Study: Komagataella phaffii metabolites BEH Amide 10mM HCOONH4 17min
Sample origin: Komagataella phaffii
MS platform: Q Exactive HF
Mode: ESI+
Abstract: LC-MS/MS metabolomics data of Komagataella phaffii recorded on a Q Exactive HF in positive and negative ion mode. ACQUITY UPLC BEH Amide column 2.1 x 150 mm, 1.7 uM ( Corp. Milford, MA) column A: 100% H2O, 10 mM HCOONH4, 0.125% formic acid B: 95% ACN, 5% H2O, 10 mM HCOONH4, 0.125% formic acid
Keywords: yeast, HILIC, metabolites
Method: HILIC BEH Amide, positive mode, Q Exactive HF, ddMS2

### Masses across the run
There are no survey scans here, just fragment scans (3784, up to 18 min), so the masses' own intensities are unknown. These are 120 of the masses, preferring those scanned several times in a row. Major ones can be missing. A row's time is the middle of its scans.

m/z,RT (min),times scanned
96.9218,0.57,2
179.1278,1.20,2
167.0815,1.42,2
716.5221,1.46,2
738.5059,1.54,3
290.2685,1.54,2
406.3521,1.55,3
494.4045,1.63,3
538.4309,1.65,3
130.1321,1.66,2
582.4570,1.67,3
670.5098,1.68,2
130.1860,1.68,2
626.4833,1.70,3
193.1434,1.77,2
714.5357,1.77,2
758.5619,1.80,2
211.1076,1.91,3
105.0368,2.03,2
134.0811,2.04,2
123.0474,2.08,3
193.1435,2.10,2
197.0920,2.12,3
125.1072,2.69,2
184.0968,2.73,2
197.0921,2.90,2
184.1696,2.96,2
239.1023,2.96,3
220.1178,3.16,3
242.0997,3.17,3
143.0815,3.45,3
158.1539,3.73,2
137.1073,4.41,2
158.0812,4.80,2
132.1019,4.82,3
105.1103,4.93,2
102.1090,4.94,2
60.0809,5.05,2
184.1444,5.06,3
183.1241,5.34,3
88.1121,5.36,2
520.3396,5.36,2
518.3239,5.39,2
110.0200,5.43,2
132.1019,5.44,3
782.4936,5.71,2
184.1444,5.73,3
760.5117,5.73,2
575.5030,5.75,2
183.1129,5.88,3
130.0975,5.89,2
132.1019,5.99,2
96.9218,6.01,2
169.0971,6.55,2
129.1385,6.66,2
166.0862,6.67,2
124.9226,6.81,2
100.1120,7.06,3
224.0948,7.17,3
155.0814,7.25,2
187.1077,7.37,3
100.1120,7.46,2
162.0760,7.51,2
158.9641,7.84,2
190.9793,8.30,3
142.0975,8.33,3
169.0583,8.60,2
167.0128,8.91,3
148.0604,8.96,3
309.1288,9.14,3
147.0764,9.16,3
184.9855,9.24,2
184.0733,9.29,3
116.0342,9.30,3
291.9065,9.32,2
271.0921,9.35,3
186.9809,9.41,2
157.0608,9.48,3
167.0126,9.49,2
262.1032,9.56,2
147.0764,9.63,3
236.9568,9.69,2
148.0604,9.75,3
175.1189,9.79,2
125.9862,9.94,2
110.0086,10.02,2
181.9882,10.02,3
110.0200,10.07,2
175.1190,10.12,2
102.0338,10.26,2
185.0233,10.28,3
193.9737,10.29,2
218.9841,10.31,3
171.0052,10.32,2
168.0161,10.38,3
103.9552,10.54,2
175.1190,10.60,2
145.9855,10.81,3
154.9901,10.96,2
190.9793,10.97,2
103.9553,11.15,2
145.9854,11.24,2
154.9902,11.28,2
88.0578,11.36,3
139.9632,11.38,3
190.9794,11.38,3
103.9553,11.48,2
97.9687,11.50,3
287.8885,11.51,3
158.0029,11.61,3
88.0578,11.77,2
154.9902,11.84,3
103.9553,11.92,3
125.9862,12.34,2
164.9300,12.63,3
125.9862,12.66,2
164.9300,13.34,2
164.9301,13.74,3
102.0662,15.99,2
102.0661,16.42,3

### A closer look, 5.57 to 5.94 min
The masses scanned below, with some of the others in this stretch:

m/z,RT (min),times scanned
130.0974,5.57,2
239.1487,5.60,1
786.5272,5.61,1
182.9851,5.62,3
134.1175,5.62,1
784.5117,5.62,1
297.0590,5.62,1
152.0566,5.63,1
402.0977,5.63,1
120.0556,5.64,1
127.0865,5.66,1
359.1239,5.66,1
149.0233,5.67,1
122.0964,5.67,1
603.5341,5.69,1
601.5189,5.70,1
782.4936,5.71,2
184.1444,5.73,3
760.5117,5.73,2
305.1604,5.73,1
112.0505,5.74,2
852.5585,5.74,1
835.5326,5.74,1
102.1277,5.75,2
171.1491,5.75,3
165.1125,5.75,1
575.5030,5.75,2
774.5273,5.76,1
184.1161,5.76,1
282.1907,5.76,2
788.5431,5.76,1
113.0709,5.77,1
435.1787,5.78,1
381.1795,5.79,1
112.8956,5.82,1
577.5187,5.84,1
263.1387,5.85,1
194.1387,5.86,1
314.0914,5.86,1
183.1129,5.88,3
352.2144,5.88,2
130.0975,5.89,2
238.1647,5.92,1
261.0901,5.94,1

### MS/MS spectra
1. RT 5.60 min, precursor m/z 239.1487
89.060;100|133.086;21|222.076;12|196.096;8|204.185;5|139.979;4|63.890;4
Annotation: [M+H]+ of C10H22O6, probably pentaethylene glycol, OCCOCCOCCOCCOCCO. (p = 0.73).
Fragment ions:
  133.086 C6H13O3+ (*CCOCCOCCO)
  89.060 C4H9O2+ (*CCOCCO)
Structure candidates for C10H22O6 [M+H]+, most likely first:
  73% pentaethylene glycol, OCCOCCOCCOCCOCCO
  27% not listed

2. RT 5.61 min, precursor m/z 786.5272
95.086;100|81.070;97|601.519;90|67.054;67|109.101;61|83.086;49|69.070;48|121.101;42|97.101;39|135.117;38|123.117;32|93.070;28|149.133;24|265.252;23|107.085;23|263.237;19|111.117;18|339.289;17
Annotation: phosphatidylserine; PS 36:3; C42H76NO10P; [M+H]+. Sum composition; the individual chains are not resolved.
Fragment ions:
  601.519 C39H69O4+ (C3H8NO6P lost)
  339.289 C21H39O3+
  265.252 C18H33O+
  263.237 C18H31O+
  149.133 C11H17+
  135.117 C10H15+
  123.117 C9H15+
  121.101 C9H13+
  111.117 C8H15+
  109.101 C8H13+
  107.085 C8H11+
  97.101 C7H13+
  95.086 C7H11+
  93.070 C7H9+
  83.086 C6H11+
  81.070 C6H9+
  69.070 C5H9+
  67.054 C5H7+

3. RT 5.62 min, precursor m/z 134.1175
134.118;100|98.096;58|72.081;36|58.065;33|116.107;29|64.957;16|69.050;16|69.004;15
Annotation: Likely formula C6H15NO2 ([M+H]+, ion C6H16NO2+). (p = 0.96).
Fragment ions:
  134.118 precursor
  116.107 C6H14NO+ (H2O lost)
  98.096 C6H12N+ (2 H2O lost)
  72.081 C4H10N+ (C2H6O2 lost)
  58.065 C3H8N+ (C3H8O2 lost)
Structure candidates for C6H15NO2 [M+H]+, most likely first:
  7% 1-(1-hydroxypropan-2-ylamino)propan-2-ol, CC(O)CNC(C)CO
  5% 2-(3-hydroxypropylamino)propan-1-ol, CC(CO)NCCCO
  5% Diisopropanolamine, CC(O)CNCC(C)O
  83% not listed

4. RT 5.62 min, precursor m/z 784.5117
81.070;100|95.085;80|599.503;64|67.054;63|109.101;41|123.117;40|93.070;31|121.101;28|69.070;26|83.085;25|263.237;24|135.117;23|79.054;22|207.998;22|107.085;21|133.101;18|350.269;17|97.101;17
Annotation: Lipid: PS 36:4 (C42H74NO10P, [M+H]+).
Fragment ions:
  599.503 C39H67O4+ (C3H8NO6P lost)
  350.269 C21H36NO3+
  263.237 C18H31O+
  135.117 C10H15+
  133.101 C10H13+
  123.117 C9H15+
  121.101 C9H13+
  109.101 C8H13+
  107.085 C8H11+
  97.101 C7H13+
  95.085 C7H11+
  93.070 C7H9+
  83.085 C6H11+
  81.070 C6H9+
  79.054 C6H7+
  69.070 C5H9+
  67.054 C5H7+

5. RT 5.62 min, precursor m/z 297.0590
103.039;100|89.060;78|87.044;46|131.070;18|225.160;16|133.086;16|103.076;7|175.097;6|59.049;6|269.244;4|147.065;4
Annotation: Low-mass fragments fit 131.070 C6H11O3+, 103.076 C5H11O2+, 103.039 C4H7O3+, 89.060 C4H9O2+, 87.044 C4H7O2+, 59.049 C3H7O+. Possible markers: 89.060 (polyethylene glycol unit).

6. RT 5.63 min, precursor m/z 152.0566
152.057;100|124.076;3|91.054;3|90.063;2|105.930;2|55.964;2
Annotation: Tentative composition C5H6N5O+.

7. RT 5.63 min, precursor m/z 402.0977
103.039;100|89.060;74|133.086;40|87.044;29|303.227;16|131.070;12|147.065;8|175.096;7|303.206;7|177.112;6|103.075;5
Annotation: Low-mass fragments fit 147.065 C6H11O4+, 133.086 C6H13O3+, 131.070 C6H11O3+, 103.075 C5H11O2+, 103.039 C4H7O3+, 89.060 C4H9O2+, 87.044 C4H7O2+. Possible markers: 133.086 (polyethylene glycol unit), 89.060 (polyethylene glycol unit). Formula candidates: C23H16NO6+, score 0.52. The first would be C23H15NO6 as [M+H]+.

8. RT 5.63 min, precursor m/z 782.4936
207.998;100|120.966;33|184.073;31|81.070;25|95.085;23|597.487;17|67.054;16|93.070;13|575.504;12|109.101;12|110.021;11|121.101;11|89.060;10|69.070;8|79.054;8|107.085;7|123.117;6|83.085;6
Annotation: Likely formula C40H74NO10P ([M+Na]+, ion C40H74NNaO10P+). (p = 0.88).
Fragment ions:
  575.504 C37H67O4+
  207.998 C3H8NNaO6P+
  123.117 C9H15+
  121.101 C9H13+
  110.021 C3H5NNaO2+
  109.101 C8H13+
  107.085 C8H11+
  95.085 C7H11+
  93.070 C7H9+
  83.085 C6H11+
  81.070 C6H9+
  79.054 C6H7+
  69.070 C5H9+
  67.054 C5H7+

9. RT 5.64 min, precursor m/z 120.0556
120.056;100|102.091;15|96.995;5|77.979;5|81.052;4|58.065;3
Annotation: Tentative composition C6H6N3+.

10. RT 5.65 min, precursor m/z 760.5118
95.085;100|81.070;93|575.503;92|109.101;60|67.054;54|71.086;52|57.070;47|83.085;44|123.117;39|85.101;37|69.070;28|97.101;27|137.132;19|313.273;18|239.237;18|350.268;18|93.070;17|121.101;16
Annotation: Appears at about the same time as scan 8, and the two masses fit one molecule, C40H74NO10P, as [M+Na]+ there and [M+H]+ here. Lipid: PS 34:2 (C40H74NO10P, [M+H]+).
Fragment ions:
  575.503 C37H67O4+ (C3H8NO6P lost)
  350.268 C21H36NO3+
  313.273 C19H37O3+
  239.237 C16H31O+
  137.132 C10H17+
  123.117 C9H15+
  121.101 C9H13+
  109.101 C8H13+
  97.101 C7H13+
  95.085 C7H11+
  93.070 C7H9+
  85.101 C6H13+
  83.085 C6H11+
  81.070 C6H9+
  71.086 C5H11+
  69.070 C5H9+
  67.054 C5H7+
  57.070 C4H9+

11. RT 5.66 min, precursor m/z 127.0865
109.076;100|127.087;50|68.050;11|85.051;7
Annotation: Likely formula C6H10N2O ([M+H]+, ion C6H11N2O+). (p = 0.96).
Fragment ions:
  127.087 precursor
  109.076 C6H9N2+ (H2O lost)
  68.050 C4H6N+ (C2H5NO lost)

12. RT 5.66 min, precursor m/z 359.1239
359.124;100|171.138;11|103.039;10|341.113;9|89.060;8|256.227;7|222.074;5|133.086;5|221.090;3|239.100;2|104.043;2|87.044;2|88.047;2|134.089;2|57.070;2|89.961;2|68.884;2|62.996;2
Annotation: Neutral losses: H2O to 341.113. Formula candidates: C18H19N2O6+, score 0.89. The first would be C18H18N2O6 as [M+H]+. Assuming C18H19N2O6+: fragments: 341.113 C18H17N2O5+, 133.086 C6H13O3+, 103.039 C4H7O3+, 89.060 C4H9O2+, 87.044 C4H7O2+, 57.070 C4H9+.

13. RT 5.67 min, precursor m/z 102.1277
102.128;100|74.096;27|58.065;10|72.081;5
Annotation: Likely formula C6H15N ([M+H]+, ion C6H16N+). (p = 0.92).
Fragment ions:
  102.128 precursor
  74.096 C4H12N+ (C2H4 lost)
  72.081 C4H10N+ (C2H6 lost)
  58.065 C3H8N+ (C3H8 lost)
Structure candidates for C6H15N [M+H]+, most likely first:
  45% Triethylamine, CCN(CC)CC
  55% not listed

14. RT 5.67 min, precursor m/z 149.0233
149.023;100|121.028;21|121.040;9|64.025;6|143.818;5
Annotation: The ion is C8H5O3+. (p = 0.97).
Fragment ions:
  149.023 precursor
  121.028 C7H5O2+ (CO lost)

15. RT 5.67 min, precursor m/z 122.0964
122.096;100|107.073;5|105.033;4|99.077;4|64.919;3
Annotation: Likely formula C8H11N ([M+H]+, ion C8H12N+).

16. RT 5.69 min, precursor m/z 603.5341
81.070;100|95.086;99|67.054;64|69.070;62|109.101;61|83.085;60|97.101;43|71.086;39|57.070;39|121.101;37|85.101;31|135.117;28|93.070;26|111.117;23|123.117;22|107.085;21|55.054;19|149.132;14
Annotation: Likely formula C39H72O5 ([M+H-H2O]+, ion C39H71O4+). (p = 0.94).
Fragment ions:
  149.132 C11H17+
  135.117 C10H15+
  123.117 C9H15+
  121.101 C9H13+
  111.117 C8H15+
  109.101 C8H13+
  107.085 C8H11+
  97.101 C7H13+
  95.086 C7H11+
  93.070 C7H9+
  85.101 C6H13+
  83.085 C6H11+
  81.070 C6H9+
  71.086 C5H11+
  69.070 C5H9+
  67.054 C5H7+
  57.070 C4H9+
  55.054 C4H7+

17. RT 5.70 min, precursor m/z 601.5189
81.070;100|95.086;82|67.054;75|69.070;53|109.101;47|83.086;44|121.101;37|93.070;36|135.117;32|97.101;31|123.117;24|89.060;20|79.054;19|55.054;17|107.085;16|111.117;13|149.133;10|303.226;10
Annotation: Likely formula C39H70O5 ([M+H-H2O]+, ion C39H69O4+). (p = 0.90). Likely class: Glycerolipids.
Fragment ions:
  149.133 C11H17+
  135.117 C10H15+
  123.117 C9H15+
  121.101 C9H13+
  111.117 C8H15+
  109.101 C8H13+
  107.085 C8H11+
  97.101 C7H13+
  95.086 C7H11+
  93.070 C7H9+
  83.086 C6H11+
  81.070 C6H9+
  79.054 C6H7+
  69.070 C5H9+
  67.054 C5H7+
  55.054 C4H7+

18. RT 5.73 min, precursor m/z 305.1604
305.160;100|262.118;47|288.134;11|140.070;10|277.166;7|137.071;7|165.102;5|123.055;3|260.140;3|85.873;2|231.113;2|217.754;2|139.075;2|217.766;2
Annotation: Tentative composition C15H21N4O3+. (p = 0.67).
Fragment ions:
  305.160 precursor
  288.134 C15H18N3O3+ (NH3 lost)
  277.166 C14H21N4O2+ (CO lost)
  262.118 C13H16N3O3+ (C2H5N lost)
  260.140 C14H18N3O2+ (CH3NO lost)
  231.113 C13H15N2O2+ (C2H6N2O lost)
  165.102 C9H13N2O+ (C6H8N2O2 lost)
  140.070 C7H10NO2+ (C8H11N3O lost)
  137.071 C7H9N2O+ (C8H12N2O2 lost)
  123.055 C6H7N2O+ (C9H14N2O2 lost)

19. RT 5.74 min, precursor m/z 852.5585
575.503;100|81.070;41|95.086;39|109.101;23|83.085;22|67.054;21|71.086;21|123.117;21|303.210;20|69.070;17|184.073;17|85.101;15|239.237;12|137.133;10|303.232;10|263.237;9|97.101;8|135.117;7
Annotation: PI 34:2, C43H79O13P, [M+NH4]+; phosphatidylinositol by its class-specific fragments. Only the total of carbons and double bonds is known.
Fragment ions:
  575.503 C37H67O4+
  303.232 C20H31O2+
  303.210 C23H27+
  263.237 C18H31O+
  239.237 C16H31O+
  137.133 C10H17+
  135.117 C10H15+
  123.117 C9H15+
  109.101 C8H13+
  97.101 C7H13+
  95.086 C7H11+
  85.101 C6H13+
  83.085 C6H11+
  81.070 C6H9+
  71.086 C5H11+
  69.070 C5H9+
  67.054 C5H7+

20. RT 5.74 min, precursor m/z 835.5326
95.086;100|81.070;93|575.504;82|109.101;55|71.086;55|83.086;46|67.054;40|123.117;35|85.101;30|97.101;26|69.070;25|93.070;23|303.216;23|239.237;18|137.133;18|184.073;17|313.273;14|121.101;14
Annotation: Comes out with scan 19, and together they fit one molecule, C43H79O13P, as [M+NH4]+ there and [M+H]+ here. Lipid PI 34:2 (C43H79O13P, [M+H]+); chains and positions are not fixed. (p = 0.93).
Fragment ions:
  575.504 C37H67O4+
  313.273 C19H37O3+
  303.216 C16H31O5+
  239.237 C16H31O+
  137.133 C10H17+
  123.117 C9H15+
  121.101 C9H13+
  109.101 C8H13+
  97.101 C7H13+
  95.086 C7H11+
  93.070 C7H9+
  85.101 C6H13+
  83.086 C6H11+
  81.070 C6H9+
  71.086 C5H11+
  69.070 C5H9+
  67.054 C5H7+

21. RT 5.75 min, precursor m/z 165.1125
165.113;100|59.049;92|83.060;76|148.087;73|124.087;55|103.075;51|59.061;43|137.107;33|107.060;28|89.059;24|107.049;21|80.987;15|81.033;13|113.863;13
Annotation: The ion is C7H17O4+.

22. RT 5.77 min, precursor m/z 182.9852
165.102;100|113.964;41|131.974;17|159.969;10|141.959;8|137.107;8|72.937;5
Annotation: Likely inorganic or metal-containing ion. A better scan would help confirm this. (p = 0.78)

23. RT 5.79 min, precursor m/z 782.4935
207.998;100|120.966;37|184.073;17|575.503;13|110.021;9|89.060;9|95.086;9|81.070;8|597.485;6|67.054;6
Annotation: Elutes with scan 10, and the two masses fit one molecule, C40H74NO10P, as [M+H]+ there and [M+Na]+ here. That would make the ion C40H74NNaO10P+.
Fragment ions:
  575.503 C37H67O4+
  207.998 C3H8NNaO6P+
  110.021 C3H5NNaO2+
  95.086 C7H11+
  81.070 C6H9+
  67.054 C5H7+

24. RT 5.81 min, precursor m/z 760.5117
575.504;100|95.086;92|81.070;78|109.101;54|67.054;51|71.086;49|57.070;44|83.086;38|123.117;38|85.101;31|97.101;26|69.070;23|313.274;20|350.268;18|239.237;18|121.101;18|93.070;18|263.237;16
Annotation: Appears at about the same time as scan 8, and together they fit one molecule, C40H74NO10P, as [M+Na]+ there and [M+H]+ here. [M+H]+ of PS 34:2, C40H74NO10P (rule-based lipid annotation). Only the total of carbons and double bonds is known.
Fragment ions:
  575.504 C37H67O4+ (C3H8NO6P lost)
  350.268 C21H36NO3+
  313.274 C19H37O3+
  263.237 C18H31O+
  239.237 C16H31O+
  123.117 C9H15+
  121.101 C9H13+
  109.101 C8H13+
  97.101 C7H13+
  95.086 C7H11+
  93.070 C7H9+
  85.101 C6H13+
  83.086 C6H11+
  81.070 C6H9+
  71.086 C5H11+
  69.070 C5H9+
  67.054 C5H7+
  57.070 C4H9+

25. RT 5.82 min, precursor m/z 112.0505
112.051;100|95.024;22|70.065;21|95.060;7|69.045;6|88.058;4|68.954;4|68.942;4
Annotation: Likely formula C4H5N3O ([M+H]+, ion C4H6N3O+).

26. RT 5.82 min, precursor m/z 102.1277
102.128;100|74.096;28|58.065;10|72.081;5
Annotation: Likely formula C6H15N ([M+H]+, ion C6H16N+). (p = 0.92).
Fragment ions:
  102.128 precursor
  74.096 C4H12N+ (C2H4 lost)
  72.081 C4H10N+ (C2H6 lost)
  58.065 C3H8N+ (C3H8 lost)
Structure candidates for C6H15N [M+H]+, most likely first:
  45% Triethylamine, CCN(CC)CC
  55% not listed

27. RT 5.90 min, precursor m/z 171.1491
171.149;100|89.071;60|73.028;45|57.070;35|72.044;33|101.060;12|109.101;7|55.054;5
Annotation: Likely formula C9H18N2O ([M+H]+, ion C9H19N2O+). (p = 0.91).
Fragment ions:
  171.149 precursor
  109.101 C8H13+ (CH6N2O lost)
  89.071 C3H9N2O+ (C6H10 lost)
  72.044 C3H6NO+ (C6H13N lost)
  57.070 C4H9+ (C5H10N2O lost)
  55.054 C4H7+ (C5H12N2O lost)
Structure candidates for C9H18N2O [M+H]+, most likely first:
  15% 3-Cyclohexyl-1,1-dimethylurea, CN(C)C(=O)NC1CCCCC1
  85% not listed

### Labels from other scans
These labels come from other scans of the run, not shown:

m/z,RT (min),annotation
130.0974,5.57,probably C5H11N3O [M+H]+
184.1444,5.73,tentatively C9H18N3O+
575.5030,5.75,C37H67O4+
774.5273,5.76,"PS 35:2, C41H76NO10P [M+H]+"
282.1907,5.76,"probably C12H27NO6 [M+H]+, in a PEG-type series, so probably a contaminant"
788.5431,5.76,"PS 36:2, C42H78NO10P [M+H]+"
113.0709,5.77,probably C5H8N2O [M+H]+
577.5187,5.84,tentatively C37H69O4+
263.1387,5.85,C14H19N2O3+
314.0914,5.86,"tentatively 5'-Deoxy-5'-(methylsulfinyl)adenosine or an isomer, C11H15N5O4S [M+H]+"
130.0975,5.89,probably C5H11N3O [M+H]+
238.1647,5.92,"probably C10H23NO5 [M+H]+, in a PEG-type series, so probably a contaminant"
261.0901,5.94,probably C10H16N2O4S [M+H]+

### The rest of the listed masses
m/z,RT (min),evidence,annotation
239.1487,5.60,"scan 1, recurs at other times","likely pentaethylene glycol, C10H22O6 [M+H]+, usually a lab contaminant (perhaps background, or a peak's tail)"
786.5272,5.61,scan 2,"PS 36:3, C42H76NO10P [M+H]+"
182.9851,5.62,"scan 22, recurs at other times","probably an inorganic or metal-containing ion (perhaps background, or a peak's tail)"
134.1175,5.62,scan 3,probably C6H15NO2 [M+H]+
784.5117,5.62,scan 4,"PS 36:4, C42H74NO10P [M+H]+"
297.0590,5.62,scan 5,unlabelled
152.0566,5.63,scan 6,tentatively C5H6N5O+
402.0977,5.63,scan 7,unlabelled
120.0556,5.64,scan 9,tentatively C6H6N3+
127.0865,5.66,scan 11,probably C6H10N2O [M+H]+
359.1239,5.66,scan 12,unlabelled
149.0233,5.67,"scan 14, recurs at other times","C8H5O3+ (perhaps background, or a peak's tail)"
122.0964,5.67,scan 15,probably C8H11N [M+H]+
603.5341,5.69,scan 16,probably C39H72O5 [M+H-H2O]+
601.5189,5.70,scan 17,probably C39H70O5 [M+H-H2O]+
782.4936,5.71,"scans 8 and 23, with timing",probably [M+Na]+ of the molecule that gives 760.5117 (PS 34:2)
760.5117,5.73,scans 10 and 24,"PS 34:2, C40H74NO10P [M+H]+"
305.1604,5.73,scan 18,tentatively C15H21N4O3+
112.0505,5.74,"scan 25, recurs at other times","probably C4H5N3O [M+H]+ (perhaps background, or a peak's tail)"
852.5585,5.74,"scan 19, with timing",probably [M+NH4]+ of the molecule that gives 835.5326 (PI 34:2)
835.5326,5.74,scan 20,"PI 34:2, C43H79O13P [M+H]+"
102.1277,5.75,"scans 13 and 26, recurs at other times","probably C6H15N [M+H]+ (perhaps background, or a peak's tail)"
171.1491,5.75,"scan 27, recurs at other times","probably C9H18N2O [M+H]+ (perhaps background, or a peak's tail)"
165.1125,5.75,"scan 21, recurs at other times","probably C7H17O4+ (perhaps background, or a peak's tail)"
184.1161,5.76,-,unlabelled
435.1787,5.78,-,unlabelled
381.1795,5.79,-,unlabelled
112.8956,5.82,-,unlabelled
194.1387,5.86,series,"likely a PEG-type polymer or detergent, in a series with steps of C2H4O"
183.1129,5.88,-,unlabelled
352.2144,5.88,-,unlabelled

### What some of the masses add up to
- At 5.73 min, 2 masses probably come from one molecule, PS 34:2 (C40H74NO10P): 760.5117 [M+H]+ and 782.4936 [M+Na]+.
- At 5.74 min, 2 masses probably come from one molecule, PI 34:2 (C43H79O13P): 835.5326 [M+H]+ and 852.5585 [M+NH4]+.